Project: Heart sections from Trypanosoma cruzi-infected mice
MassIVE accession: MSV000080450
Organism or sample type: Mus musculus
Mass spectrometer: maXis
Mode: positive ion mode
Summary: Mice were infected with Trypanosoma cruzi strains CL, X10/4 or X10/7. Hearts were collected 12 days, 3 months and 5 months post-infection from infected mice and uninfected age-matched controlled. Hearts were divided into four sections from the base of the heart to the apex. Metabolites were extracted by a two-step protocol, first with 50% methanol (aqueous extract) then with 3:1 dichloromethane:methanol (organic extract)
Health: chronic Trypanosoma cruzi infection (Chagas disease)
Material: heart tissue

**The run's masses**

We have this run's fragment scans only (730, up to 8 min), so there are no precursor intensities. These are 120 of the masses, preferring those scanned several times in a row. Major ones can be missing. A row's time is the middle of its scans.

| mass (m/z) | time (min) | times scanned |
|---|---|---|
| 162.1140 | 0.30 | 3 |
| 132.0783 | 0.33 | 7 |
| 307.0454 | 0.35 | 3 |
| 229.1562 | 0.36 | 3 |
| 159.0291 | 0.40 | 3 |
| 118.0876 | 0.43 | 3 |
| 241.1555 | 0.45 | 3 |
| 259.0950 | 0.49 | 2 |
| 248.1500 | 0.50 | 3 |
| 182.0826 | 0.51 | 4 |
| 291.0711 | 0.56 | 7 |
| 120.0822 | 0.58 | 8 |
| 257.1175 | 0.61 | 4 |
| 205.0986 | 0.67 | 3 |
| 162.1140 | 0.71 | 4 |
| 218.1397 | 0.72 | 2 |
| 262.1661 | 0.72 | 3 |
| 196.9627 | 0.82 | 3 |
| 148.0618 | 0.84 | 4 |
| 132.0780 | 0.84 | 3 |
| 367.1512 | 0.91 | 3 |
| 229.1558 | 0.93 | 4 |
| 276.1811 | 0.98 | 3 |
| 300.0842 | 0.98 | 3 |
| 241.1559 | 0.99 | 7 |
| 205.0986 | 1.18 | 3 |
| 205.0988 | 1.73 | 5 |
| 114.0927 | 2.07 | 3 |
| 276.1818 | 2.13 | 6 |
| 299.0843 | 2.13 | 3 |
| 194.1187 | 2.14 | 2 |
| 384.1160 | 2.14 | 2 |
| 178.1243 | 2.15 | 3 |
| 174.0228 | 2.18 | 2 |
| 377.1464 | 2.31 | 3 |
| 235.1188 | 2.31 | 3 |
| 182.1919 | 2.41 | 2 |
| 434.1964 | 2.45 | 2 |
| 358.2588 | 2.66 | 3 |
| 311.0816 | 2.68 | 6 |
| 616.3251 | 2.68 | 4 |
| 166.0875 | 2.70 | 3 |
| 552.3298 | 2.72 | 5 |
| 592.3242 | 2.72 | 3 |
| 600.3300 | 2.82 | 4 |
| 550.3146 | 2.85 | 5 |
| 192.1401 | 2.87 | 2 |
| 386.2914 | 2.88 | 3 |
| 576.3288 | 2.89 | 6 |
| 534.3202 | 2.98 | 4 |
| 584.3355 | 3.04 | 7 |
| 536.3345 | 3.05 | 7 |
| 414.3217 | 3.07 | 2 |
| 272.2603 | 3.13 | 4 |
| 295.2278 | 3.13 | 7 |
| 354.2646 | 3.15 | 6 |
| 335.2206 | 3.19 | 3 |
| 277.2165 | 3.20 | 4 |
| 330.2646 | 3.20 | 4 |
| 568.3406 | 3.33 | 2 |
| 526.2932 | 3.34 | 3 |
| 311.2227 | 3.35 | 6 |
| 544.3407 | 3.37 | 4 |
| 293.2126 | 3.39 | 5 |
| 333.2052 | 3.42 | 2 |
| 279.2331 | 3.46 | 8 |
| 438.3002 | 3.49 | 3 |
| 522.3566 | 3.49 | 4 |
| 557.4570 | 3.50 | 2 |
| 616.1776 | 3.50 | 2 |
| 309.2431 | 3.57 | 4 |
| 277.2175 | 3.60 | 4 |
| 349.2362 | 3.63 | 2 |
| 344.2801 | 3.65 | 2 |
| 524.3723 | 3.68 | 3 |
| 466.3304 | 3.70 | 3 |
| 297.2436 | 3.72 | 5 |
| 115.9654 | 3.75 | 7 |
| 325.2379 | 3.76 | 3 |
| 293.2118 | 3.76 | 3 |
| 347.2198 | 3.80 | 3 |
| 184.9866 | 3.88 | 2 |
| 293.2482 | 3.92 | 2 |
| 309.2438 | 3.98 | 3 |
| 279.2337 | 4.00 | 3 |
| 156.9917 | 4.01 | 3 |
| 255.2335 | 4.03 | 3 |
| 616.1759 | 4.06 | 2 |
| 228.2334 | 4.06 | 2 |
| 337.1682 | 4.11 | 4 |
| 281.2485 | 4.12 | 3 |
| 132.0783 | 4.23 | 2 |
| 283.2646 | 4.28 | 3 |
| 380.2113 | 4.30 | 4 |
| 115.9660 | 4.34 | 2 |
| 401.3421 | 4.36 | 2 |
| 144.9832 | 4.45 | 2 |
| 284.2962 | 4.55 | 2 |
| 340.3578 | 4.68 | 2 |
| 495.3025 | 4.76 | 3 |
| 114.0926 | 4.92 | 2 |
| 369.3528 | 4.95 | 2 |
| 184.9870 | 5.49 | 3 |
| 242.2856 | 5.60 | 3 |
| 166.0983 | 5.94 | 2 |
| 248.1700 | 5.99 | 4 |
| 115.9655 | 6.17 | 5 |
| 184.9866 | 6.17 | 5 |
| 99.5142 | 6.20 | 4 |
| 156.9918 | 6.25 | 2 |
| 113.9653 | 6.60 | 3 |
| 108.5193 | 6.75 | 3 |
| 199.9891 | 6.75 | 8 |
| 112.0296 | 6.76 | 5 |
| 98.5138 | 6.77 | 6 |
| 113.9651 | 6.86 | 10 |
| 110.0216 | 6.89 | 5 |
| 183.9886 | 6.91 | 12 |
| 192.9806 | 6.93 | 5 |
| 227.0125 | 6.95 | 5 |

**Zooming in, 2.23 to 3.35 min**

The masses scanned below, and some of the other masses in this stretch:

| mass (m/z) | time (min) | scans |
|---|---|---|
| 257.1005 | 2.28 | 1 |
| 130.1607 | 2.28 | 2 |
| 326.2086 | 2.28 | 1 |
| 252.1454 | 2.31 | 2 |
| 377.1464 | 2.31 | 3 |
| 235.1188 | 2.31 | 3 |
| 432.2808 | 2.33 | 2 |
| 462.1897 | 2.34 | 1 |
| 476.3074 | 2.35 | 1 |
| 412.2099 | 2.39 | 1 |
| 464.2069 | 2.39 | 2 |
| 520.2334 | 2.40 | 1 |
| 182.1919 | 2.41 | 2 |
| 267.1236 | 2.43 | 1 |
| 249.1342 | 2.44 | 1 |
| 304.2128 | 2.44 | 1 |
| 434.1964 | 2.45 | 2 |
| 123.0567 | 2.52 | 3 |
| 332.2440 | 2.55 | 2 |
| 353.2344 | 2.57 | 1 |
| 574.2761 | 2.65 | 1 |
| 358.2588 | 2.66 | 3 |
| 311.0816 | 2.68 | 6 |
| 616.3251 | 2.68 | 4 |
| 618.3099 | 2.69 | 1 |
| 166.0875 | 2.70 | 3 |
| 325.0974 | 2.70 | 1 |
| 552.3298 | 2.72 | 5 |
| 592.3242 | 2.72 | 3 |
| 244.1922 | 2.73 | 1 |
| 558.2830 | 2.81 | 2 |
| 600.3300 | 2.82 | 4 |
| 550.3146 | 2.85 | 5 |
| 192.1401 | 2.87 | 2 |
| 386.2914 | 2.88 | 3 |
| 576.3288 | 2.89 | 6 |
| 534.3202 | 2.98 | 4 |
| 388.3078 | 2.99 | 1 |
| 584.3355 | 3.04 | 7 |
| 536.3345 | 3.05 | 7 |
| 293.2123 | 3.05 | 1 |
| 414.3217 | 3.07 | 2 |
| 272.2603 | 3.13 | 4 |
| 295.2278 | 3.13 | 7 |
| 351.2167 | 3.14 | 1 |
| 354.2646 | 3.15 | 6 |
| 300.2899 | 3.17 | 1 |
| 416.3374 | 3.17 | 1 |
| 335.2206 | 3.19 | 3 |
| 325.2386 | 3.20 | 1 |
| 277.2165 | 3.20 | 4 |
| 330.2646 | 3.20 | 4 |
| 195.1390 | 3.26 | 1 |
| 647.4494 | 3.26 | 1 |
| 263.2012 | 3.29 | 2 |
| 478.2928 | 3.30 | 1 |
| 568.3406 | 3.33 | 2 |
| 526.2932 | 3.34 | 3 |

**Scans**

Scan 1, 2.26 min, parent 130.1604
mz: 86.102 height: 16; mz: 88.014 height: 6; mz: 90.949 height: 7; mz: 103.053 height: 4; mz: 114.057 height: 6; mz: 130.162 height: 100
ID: Tentative composition C8H20N+.

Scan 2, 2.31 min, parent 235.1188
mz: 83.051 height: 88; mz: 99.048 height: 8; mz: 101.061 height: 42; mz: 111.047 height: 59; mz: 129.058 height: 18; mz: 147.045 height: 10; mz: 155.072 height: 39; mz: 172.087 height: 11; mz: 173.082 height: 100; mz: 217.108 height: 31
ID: Tentatively bis(2-hydroxyethyl) hexanedioate, O=C(CCCCC(=O)OCCO)OCCO (C10H18O6, [M+H]+). Class: Fatty Acyls.
Chance of each structure for C10H18O6 [M+H]+:
  bis(2-hydroxyethyl) hexanedioate, O=C(CCCCC(=O)OCCO)OCCO 0.68
  none of these 0.32
Fragment ions:
  83.051 C5H7O+ loss of C5H12O5
  101.061 C5H9O2+ loss of C5H10O4
  111.047 C6H7O2+
  129.058 C6H9O3+ loss of C4H10O3
  147.045 C9H7O2+
  155.072 C8H11O3+
  173.082 C8H13O4+ loss of C2H6O2
  217.108 C10H17O5+ loss of H2O

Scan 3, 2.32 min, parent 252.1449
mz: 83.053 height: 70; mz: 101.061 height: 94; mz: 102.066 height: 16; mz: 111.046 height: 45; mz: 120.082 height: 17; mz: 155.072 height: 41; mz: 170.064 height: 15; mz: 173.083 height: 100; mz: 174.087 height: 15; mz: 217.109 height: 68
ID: Appears at about the same time as scan 2, and the two masses fit one molecule, C10H18O6, as [M+H]+ there and [M+NH4]+ here. The ion is then C10H22NO6+.
Fragment ions:
  101.061 C5H9O2+ loss of C5H13NO4
  111.046 C6H7O2+
  155.072 C8H11O3+
  173.083 C8H13O4+
  217.109 C10H17O5+ loss of H2O + NH3

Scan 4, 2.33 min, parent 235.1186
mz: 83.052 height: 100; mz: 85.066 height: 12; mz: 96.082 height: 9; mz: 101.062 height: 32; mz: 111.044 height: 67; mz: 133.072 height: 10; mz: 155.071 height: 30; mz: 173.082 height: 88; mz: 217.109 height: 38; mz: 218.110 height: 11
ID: Tentatively bis(2-hydroxyethyl) hexanedioate, O=C(CCCCC(=O)OCCO)OCCO (C10H18O6, [M+H]+). Class: Fatty Acyls.
Chance of each structure for C10H18O6 [M+H]+:
  bis(2-hydroxyethyl) hexanedioate, O=C(CCCCC(=O)OCCO)OCCO 0.68
  none of these 0.32
Fragment ions:
  83.052 C5H7O+ loss of C5H12O5
  85.066 C5H9O+ loss of C5H10O5
  101.062 C5H9O2+ loss of C5H10O4
  111.044 C6H7O2+
  155.071 C8H11O3+
  173.082 C8H13O4+ loss of C2H6O2
  217.109 C10H17O5+ loss of H2O

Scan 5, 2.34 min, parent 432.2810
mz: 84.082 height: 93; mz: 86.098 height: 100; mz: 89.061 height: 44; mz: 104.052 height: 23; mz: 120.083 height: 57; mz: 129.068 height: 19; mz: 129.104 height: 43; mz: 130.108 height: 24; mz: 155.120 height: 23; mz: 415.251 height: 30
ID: By mass alone: 89.061 C4H9O2+, 86.098 C5H12N+, 84.082 C5H10N+. Often a marker: 89.061 (polyethylene glycol unit), 84.082 (lysine or pipecolate immonium); isomers are possible.

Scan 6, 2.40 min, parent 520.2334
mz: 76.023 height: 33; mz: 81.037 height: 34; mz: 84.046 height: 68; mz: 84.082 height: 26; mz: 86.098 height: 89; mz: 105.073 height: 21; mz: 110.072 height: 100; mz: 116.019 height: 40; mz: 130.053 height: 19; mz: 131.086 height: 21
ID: Tentative composition C22H38N3O9S+. This ion alone may not settle the call.
Fragment ions:
  76.023 C2H6NS+
  84.046 C4H6NO+
  84.082 C5H10N+
  86.098 C5H12N+
  105.073 C5H13S+
  110.072 C5H8N3+
  116.019 C4H6NOS+
  130.053 C5H8NO3+
  131.086 C10H11+

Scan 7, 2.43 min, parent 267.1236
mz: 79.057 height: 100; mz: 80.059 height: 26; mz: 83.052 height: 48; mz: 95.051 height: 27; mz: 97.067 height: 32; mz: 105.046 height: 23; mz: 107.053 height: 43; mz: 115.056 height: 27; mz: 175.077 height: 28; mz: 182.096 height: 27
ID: Tentative composition C14H19O5+. A better scan would help confirm this.
Chance of each structure for C14H18O5 [M+H]+:
  C=CC(=O)OC1CC(C=CCOC(C)=O)OC1C=C 0.15
  1-[(2S)-2-hydroxyoxan-2-yl]non-3-en-5,7-diyne-1,2,3-triol, CC#CC#CC=C(O)C(O)C(O)C1(O)CCCCO1 0.04
  (1-acetyloxy-3,7-dimethyl-8-oxoocta-2,4,6-trienyl) acetate, CC(=O)OC(C=C(C)C=CC=C(C)C=O)OC(C)=O 0.03
  none of these 0.78
Fragment ions:
  79.057 C6H7+ loss of C8H12O5
  83.052 C5H7O+ loss of C9H12O4
  95.051 C6H7O+ loss of C8H12O4
  97.067 C6H9O+ loss of C8H10O4
  115.056 C9H7+ loss of C5H12O5
  175.077 C11H11O2+ loss of C3H8O3

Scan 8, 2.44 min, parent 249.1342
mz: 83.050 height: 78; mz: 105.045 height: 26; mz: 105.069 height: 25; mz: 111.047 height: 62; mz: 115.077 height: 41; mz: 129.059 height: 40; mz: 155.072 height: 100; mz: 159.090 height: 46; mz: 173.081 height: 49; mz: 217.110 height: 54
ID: Tentative composition C11H21O6+. A better scan would help confirm this.
Chance of each structure for C11H20O6 [M+H]+:
  6-O-[2-(2-hydroxyethoxy)ethyl] 1-O-methyl hexanedioate, COC(=O)CCCCC(=O)OCCOCCO (in silico) 0.07
  CCOC1(C)OC2C(C)OC(OC)C(O)C2O1 0.04
  none of these 0.89
Fragment ions:
  83.050 C5H7O+ loss of C6H14O5
  105.069 C8H9+
  111.047 C6H7O2+
  115.077 C6H11O2+ loss of C5H10O4
  155.072 C8H11O3+
  173.081 C8H13O4+ loss of C3H8O2
  217.110 C10H17O5+ loss of CH4O

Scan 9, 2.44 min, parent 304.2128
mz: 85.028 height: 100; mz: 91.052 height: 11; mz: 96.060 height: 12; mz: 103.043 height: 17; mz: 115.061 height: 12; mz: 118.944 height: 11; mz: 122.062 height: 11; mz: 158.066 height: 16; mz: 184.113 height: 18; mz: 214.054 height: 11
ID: Tentatively the lipid CAR 8:0;O (C15H29NO5, [M+H]+). A better scan would help confirm this.
Fragment ions:
  85.028 C4H5O2+
  122.062 C7H8NO+

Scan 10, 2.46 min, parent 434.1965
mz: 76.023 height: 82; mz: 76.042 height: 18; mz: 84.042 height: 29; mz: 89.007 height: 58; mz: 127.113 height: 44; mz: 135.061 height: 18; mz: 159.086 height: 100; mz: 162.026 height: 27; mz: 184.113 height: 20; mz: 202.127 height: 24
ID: C18H32N3O7S+; most likely C18H31N3O7S as [M+H]+. No structure assigned. Class: Carboxylic acids and derivatives. A better scan would help confirm this.
Chance of each structure for C18H31N3O7S [M+H]+:
  CCCCCC(=O)CCSCC(NC(=O)CCC(N)C(=O)O)C(=O)NCC(=O)O (in silico) 0.13
  CCCCCC(CC=O)SCC(NC(=O)CCC(N)C(=O)O)C(=O)NCC(=O)O 0.10
  none of these 0.77
Fragment ions:
  76.023 C2H6NS+
  76.042 C2H6NO2+
  89.007 C3H5OS+
  127.113 C8H15O+
  135.061 C4H11N2OS+
  159.086 C8H15OS+
  184.113 C13H14N+

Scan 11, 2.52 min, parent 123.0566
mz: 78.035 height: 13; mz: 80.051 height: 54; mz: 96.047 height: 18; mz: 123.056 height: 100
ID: [M+H]+ of C6H6N2O, probably Nicotinamide, NC(=O)c1cccnc1. Class: Pyridines and derivatives. A better scan would help confirm this.
Chance of each structure for C6H6N2O [M+H]+:
  Nicotinamide, NC(=O)c1cccnc1 0.81
  none of these 0.19
Fragment ions:
  78.035 C5H4N+ loss of CH3NO
  80.051 C5H6N+ loss of HNCO
  96.047 C5H6NO+ loss of HCN
  123.056 precursor

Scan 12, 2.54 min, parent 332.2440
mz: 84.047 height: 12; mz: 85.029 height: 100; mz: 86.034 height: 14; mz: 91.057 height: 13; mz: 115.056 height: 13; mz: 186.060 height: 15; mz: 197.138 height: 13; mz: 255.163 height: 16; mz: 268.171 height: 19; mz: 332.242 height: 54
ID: By mass alone: 84.047 C4H6NO+.

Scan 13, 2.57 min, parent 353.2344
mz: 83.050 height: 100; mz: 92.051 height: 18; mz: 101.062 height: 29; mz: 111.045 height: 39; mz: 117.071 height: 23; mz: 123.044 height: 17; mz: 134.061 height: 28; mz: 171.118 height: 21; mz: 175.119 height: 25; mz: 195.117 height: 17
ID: Tentative composition C20H33O5+.
Fragment ions:
  83.050 C5H7O+
  101.062 C5H9O2+
  111.045 C6H7O2+
  117.071 C9H9+
  123.044 C7H7O2+
  171.118 C13H15+

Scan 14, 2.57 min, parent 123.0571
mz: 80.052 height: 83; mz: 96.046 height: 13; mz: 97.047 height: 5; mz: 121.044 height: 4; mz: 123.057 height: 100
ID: [M+H]+ of C6H6N2O, probably Nicotinamide, NC(=O)c1cccnc1.
Chance of each structure for C6H6N2O [M+H]+:
  Nicotinamide, NC(=O)c1cccnc1 0.71
  none of these 0.29
Fragment ions:
  80.052 C5H6N+ loss of HNCO
  96.046 C5H6NO+ loss of HCN
  123.057 precursor

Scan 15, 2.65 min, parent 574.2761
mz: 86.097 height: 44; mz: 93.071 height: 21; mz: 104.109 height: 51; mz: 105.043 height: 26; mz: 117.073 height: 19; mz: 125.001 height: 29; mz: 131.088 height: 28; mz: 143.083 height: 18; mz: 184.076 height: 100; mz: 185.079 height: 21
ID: By mass alone: 104.109 C5H14NO+, 93.071 C7H9+, 86.097 C5H12N+. Often a marker: 104.109 (choline); isomers are possible.

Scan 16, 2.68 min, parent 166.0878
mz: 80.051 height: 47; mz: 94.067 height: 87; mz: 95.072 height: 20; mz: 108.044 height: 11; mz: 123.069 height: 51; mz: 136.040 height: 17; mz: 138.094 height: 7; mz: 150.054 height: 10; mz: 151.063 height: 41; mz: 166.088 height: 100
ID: C9H12NO2+; most likely C9H11NO2 as [M+H]+. No structure assigned. A better scan would help confirm this.
Fragment ions:
  80.051 C5H6N+ loss of C4H6O2
  94.067 C6H8N+ loss of C3H4O2
  108.044 C6H6NO+ loss of C3H6O
  136.040 C7H6NO2+ loss of C2H6
  138.094 C8H12NO+ loss of CO
  166.088 precursor

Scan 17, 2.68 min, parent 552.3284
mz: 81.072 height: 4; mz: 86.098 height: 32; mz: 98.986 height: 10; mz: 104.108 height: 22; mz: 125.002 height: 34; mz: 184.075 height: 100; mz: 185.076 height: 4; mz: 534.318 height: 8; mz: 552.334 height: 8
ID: Tentatively the lipid PC 18:1;O (C26H50NO9P, [M+H]+).
Fragment ions:
  81.072 C6H9+
  86.098 C5H12N+
  98.986 H4O4P+
  104.108 C5H14NO+
  125.002 C2H6O4P+
  184.075 C5H15NO4P+
  552.334 precursor

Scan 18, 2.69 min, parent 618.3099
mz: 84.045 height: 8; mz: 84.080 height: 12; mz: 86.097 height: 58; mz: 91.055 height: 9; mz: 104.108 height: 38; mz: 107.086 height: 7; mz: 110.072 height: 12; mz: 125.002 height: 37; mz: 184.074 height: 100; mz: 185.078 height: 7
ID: By mass alone: 104.108 C5H14NO+, 86.097 C5H12N+, 84.080 C5H10N+. Often a marker: 104.108 (choline); isomers are possible.

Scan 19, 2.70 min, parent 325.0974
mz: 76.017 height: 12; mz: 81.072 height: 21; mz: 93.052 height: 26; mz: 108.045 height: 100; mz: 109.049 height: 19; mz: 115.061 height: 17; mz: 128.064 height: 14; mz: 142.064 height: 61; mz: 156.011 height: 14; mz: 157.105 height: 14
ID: C13H17N4O4S+; most likely C13H16N4O4S as [M+H]+. No structure assigned. A better scan would help confirm this.
Chance of each structure for C13H16N4O4S [M+H]+:
  CCOc1ncnc(NS(=O)(=O)c2ccc(N)cc2)c1OC 0.07
  CCOc1cc(NS(=O)(=O)c2ccc(N)cc2)nc(OC)n1 (in silico) 0.06
  none of these 0.87
Fragment ions:
  81.072 C6H9+
  108.045 C6H6NO+
  115.061 C6H11S+

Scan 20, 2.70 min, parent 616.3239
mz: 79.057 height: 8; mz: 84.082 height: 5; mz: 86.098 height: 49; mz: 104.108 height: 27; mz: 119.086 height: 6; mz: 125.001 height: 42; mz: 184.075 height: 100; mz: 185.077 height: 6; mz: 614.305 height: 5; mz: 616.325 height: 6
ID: C30H51NO10P+; most likely C30H50NO10P as [M+H]+. No structure assigned.
Chance of each structure for C30H50NO10P [M+H]+:
  CCCCCC(O)C=CC1C(=O)C=CC1CC=CCCCC(=O)OC(COC(C)=O)COP(=O)([O-])OCC[N+](C)(C)C 0.06
  CCCCCC(O)C=CC1C(=O)C=CC1CC=CCCCC(=O)OCC(COP(=O)([O-])OCC[N+](C)(C)C)OC(C)=O 0.06
  none of these 0.88
Fragment ions:
  84.082 C5H10N+
  86.098 C5H12N+
  104.108 C5H14NO+
  119.086 C9H11+
  125.001 C2H6O4P+
  184.075 C5H15NO4P+
  616.325 precursor

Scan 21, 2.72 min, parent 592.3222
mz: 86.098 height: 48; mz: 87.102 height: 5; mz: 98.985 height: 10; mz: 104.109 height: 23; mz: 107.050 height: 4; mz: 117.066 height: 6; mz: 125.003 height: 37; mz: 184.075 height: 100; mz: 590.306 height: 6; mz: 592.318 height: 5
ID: [M+H]+ of C28H50NO10P; a weak lead is 2-(prostaglandin H2)-glycero-3-phosphocholine, CCCCCC(O)C=CC1C2CC(OO2)C1CC=CCCCC(=O)OC(CO)COP(=O)([O-])OCC[N+](C)(C)C or something close to it. Class: Fatty Acyls.
Chance of each structure for C28H50NO10P [M+H]+:
  2-(prostaglandin H2)-glycero-3-phosphocholine, CCCCCC(O)C=CC1C2CC(OO2)C1CC=CCCCC(=O)OC(CO)COP(=O)([O-])OCC[N+](C)(C)C 0.16
  2-(prostaglandin E2)-glycero-3-phosphocholine, CCCCCC(O)C=CC1C(O)CC(=O)C1CC=CCCCC(=O)OC(CO)COP(=O)([O-])OCC[N+](C)(C)C 0.12
  none of these 0.72
Fragment ions:
  86.098 C5H12N+
  98.985 H4O4P+
  104.109 C5H14NO+
  107.050 C7H7O+
  184.075 C5H15NO4P+

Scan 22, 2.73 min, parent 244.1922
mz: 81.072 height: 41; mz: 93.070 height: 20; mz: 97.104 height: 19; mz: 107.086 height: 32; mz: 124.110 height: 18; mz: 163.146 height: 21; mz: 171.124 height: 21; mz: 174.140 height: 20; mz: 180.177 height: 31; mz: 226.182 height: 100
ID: [M+H]+ of C13H25NO3; a weak lead is N-Undecanoylglycine, CCCCCCCCCCC(=O)NCC(=O)O or something close to it. Class: Carboxylic acids and derivatives.
Chance of each structure for C13H25NO3 [M+H]+:
  N-Undecanoylglycine, CCCCCCCCCCC(=O)NCC(=O)O 0.45
  none of these 0.55
Fragment ions:
  81.072 C6H9+ loss of C7H17NO3
  93.070 C7H9+
  97.104 C7H13+ loss of C6H13NO3
  107.086 C8H11+
  180.177 C12H22N+ loss of CH2O2 + H2O
  226.182 C13H24NO2+ loss of H2O

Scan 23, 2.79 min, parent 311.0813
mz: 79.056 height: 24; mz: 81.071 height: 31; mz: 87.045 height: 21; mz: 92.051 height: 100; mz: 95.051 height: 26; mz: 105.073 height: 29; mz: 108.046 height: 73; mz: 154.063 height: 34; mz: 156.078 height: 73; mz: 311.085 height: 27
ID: [M+H]+ of C12H14N4O4S, probably Sulfadimethoxine, COc1cc(NS(=O)(=O)c2ccc(N)cc2)nc(OC)n1. Class: Benzene and substituted derivatives.
Chance of each structure for C12H14N4O4S [M+H]+:
  Sulfadimethoxine, COc1cc(NS(=O)(=O)c2ccc(N)cc2)nc(OC)n1 0.78
  Sulfadoxine, COc1ncnc(NS(=O)(=O)c2ccc(N)cc2)c1OC 0.09
  sulphamoprine, COc1cc(OC)nc(NS(=O)(=O)c2ccc(N)cc2)n1 0.05
  none of these 0.08
Fragment ions:
  79.056 C6H7+
  81.071 C6H9+
  87.045 C4H7O2+
  92.051 C6H6N+ (*c1ccc(N)cc1)
  95.051 C6H7O+
  108.046 C6H6NO+
  154.063 C6H8N3O2+ (*Nc1cc(OC)nc(OC)n1)
  156.078 C6H10N3O2+ (*Nc1cc(OC)nc(OC)n1)
  311.085 precursor

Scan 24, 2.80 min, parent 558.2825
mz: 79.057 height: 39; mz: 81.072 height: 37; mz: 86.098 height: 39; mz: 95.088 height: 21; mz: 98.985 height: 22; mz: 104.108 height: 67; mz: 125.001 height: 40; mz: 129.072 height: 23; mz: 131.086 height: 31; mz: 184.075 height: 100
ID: By mass alone: 104.108 C5H14NO+, 95.088 C7H11+, 86.098 C5H12N+, 81.072 C6H9+, 79.057 C6H7+. Often a marker: 104.108 (choline); isomers are possible.

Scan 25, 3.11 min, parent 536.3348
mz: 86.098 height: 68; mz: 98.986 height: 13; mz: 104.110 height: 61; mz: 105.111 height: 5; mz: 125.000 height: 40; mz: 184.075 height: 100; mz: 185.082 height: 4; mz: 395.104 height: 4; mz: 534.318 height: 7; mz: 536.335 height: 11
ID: C26H51NO8P+; most likely C26H50NO8P as [M+H]+. No structure assigned. Class: Glycerophospholipids.
Fragment ions:
  86.098 C5H12N+
  98.986 H4O4P+
  104.110 C5H14NO+
  125.000 C2H6O4P+
  184.075 C5H15NO4P+
  185.082 C9H13O4+
  536.335 precursor

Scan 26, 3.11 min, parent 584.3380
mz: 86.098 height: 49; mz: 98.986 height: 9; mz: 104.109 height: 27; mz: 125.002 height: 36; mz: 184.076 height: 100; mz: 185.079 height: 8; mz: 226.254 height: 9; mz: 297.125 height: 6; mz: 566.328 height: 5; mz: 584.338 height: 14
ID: Tentatively the lipid LPC 22:6;O (C30H50NO8P, [M+H]+).
Fragment ions:
  86.098 C5H12N+
  98.986 H4O4P+
  104.109 C5H14NO+
  125.002 C2H6O4P+
  226.254 C15H32N+
  297.125 C15H22O4P+
  566.328 C30H49NO7P+ loss of H2O
  584.338 precursor

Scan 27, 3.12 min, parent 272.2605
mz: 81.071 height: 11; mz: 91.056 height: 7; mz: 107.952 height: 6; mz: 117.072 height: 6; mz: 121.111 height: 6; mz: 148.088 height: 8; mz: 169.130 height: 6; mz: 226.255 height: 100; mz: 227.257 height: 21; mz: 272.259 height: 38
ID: The ion is C16H34NO2+. A better scan would help confirm this.
Fragment ions:
  81.071 C6H9+
  91.056 C7H7+
  226.255 C15H32N+ loss of CH2O2
  272.259 precursor

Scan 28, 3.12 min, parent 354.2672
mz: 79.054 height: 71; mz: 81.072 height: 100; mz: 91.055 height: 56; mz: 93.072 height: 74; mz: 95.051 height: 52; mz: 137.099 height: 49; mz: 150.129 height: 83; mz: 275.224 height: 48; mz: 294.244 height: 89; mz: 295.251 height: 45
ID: Tentative composition C20H36NO4+.
Fragment ions:
  79.054 C6H7+
  81.072 C6H9+
  91.055 C7H7+
  93.072 C7H9+
  95.051 C6H7O+
  137.099 C9H13O+
  150.129 C10H16N+
  275.224 C15H31O4+ loss of C5H5N
  294.244 C18H32NO2+ loss of C2H4O2

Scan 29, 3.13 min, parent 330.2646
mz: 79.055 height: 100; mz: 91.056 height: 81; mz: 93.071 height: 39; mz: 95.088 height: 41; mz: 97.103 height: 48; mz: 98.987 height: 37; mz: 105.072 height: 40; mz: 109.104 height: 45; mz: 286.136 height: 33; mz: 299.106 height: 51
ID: Tentative composition C18H36NO4+.

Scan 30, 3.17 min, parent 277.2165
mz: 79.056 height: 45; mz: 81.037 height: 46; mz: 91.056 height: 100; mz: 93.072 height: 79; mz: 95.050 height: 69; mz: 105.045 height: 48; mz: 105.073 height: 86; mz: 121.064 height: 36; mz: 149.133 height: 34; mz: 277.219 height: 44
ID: Tentative composition C18H29O2+.
Chance of each structure for C18H28O2 [M+H]+:
  Bolandiol, CC12CCC3C4CCC(O)C=C4CCC3C1CCC2O 0.10
  19-Nor-5-androstenediol, CC12CCC3C4CCC(O)CC4=CCC3C1CCC2O 0.07
  none of these 0.83
Fragment ions:
  79.056 C6H7+ loss of C12H22O2
  91.056 C7H7+ loss of C11H22O2
  93.072 C7H9+ loss of C11H20O2
  95.050 C6H7O+ loss of C12H22O
  105.073 C8H9+ loss of C10H20O2
  121.064 C8H9O+ loss of C10H20O
  149.133 C11H17+ loss of C7H12O2
  277.219 precursor

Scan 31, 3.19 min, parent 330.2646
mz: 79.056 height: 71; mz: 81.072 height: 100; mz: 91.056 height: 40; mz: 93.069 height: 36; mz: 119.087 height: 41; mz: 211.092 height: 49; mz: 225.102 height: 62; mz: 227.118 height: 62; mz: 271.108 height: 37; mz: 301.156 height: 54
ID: Tentative composition C18H36NO4+. Some main peaks are unassigned, so the spectrum may be mixed.

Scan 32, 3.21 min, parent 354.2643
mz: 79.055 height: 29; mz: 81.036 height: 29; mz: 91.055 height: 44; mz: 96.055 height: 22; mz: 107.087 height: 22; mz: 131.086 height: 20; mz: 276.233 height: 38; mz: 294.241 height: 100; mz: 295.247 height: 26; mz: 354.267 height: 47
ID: The ion is C20H36NO4+.
Fragment ions:
  79.055 C6H7+
  81.036 C5H5O+
  91.055 C7H7+
  107.087 C8H11+
  131.086 C10H11+
  276.233 C18H30NO+ loss of C2H6O3
  354.267 precursor

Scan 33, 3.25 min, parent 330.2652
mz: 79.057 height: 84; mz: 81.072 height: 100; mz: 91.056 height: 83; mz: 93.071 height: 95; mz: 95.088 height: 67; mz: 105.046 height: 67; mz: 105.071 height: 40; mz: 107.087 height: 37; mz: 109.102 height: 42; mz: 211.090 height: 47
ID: The ion is C18H36NO4+. A better scan would help confirm this.
Fragment ions:
  79.057 C6H7+
  81.072 C6H9+
  91.056 C7H7+
  93.071 C7H9+
  95.088 C7H11+
  105.071 C8H9+
  107.087 C8H11+
  109.102 C8H13+

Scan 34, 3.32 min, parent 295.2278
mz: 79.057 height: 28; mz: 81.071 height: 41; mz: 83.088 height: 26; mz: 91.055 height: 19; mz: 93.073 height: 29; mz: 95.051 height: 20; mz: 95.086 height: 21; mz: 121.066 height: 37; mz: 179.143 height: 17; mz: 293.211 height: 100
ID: The ion is C18H31O3+.
Fragment ions:
  81.071 C6H9+
  83.088 C6H11+
  91.055 C7H7+
  93.073 C7H9+
  95.051 C6H7O+
  95.086 C7H11+
  121.066 C8H9O+ loss of C10H22O2

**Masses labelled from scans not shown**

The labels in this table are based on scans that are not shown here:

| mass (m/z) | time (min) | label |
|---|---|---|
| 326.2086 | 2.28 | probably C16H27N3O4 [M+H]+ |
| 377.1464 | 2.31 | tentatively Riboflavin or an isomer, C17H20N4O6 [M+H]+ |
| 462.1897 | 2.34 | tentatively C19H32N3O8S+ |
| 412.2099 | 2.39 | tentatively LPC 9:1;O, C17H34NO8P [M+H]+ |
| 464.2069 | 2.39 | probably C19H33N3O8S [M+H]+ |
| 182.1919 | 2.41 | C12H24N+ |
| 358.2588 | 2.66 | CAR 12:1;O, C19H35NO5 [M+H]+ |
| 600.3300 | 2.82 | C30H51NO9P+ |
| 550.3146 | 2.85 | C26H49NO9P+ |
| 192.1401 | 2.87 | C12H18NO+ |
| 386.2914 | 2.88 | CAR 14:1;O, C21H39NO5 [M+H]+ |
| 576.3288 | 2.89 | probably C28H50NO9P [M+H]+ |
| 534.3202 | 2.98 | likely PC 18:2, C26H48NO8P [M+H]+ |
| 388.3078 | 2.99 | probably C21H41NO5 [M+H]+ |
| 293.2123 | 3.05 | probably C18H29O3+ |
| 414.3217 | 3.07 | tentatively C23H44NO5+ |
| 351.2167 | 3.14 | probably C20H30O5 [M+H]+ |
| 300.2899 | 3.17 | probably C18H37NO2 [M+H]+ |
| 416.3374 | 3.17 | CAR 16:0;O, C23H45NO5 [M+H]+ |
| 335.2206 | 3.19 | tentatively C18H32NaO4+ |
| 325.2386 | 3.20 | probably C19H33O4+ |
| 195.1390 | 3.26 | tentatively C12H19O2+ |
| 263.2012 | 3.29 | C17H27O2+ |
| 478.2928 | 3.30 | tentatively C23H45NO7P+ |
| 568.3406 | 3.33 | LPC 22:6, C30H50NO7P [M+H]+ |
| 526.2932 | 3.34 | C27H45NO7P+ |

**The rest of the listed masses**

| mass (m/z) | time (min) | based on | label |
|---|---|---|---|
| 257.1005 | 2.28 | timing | probably [M+Na]+ of the molecule that gives 235.1188 (tentatively bis(2-hydroxyethyl) hexanedioate), usually a lab contaminant |
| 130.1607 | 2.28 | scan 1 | tentatively C8H20N+ |
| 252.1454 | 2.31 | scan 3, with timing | probably [M+NH4]+ of the molecule that gives 235.1188 (tentatively bis(2-hydroxyethyl) hexanedioate), usually a lab contaminant |
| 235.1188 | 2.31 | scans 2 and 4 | tentatively bis(2-hydroxyethyl) hexanedioate, C10H18O6 [M+H]+, usually a lab contaminant |
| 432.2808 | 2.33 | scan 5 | unassigned |
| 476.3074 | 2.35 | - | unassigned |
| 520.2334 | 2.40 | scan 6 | tentatively C22H38N3O9S+ |
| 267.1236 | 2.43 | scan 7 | tentatively C14H19O5+ |
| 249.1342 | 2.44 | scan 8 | tentatively C11H21O6+ |
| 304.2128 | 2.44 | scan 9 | tentatively CAR 8:0;O, C15H29NO5 [M+H]+ |
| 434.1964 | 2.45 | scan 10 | probably C18H31N3O7S [M+H]+ |
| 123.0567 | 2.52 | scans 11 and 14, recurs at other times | likely Nicotinamide, C6H6N2O [M+H]+ (perhaps background, or a peak's tail) |
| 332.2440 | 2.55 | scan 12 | unassigned |
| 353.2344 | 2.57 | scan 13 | tentatively C20H33O5+ |
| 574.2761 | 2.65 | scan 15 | unassigned |
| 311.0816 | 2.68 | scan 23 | likely Sulfadimethoxine, C12H14N4O4S [M+H]+, often an added standard |
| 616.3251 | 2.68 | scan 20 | probably C30H50NO10P [M+H]+ |
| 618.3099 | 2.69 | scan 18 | unassigned |
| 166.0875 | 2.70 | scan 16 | probably C9H11NO2 [M+H]+ |
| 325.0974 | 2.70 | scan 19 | probably C13H16N4O4S [M+H]+ |
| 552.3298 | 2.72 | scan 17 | tentatively PC 18:1;O, C26H50NO9P [M+H]+ |
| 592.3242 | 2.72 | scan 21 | tentatively 2-(prostaglandin H2)-glycero-3-phosphocholine or an isomer, C28H50NO10P [M+H]+ |
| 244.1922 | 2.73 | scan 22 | tentatively N-Undecanoylglycine or an isomer, C13H25NO3 [M+H]+ |
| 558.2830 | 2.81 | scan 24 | unassigned |
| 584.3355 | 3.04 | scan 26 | tentatively LPC 22:6;O, C30H50NO8P [M+H]+ |
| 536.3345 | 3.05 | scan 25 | probably C26H50NO8P [M+H]+ |
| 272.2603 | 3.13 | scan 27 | probably C16H34NO2+ |
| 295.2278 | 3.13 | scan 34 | C18H31O3+ |
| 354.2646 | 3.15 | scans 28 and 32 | tentatively C20H36NO4+ |
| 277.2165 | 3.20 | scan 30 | tentatively C18H29O2+ |
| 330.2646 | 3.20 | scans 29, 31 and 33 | tentatively C18H36NO4+ |
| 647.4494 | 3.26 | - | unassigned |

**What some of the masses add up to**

- At 2.31 min, 3 masses probably come from one molecule, tentatively bis(2-hydroxyethyl) hexanedioate (C10H18O6), usually a lab contaminant: 235.1188 [M+H]+, 257.1005 [M+Na]+ and 252.1454 [M+NH4]+.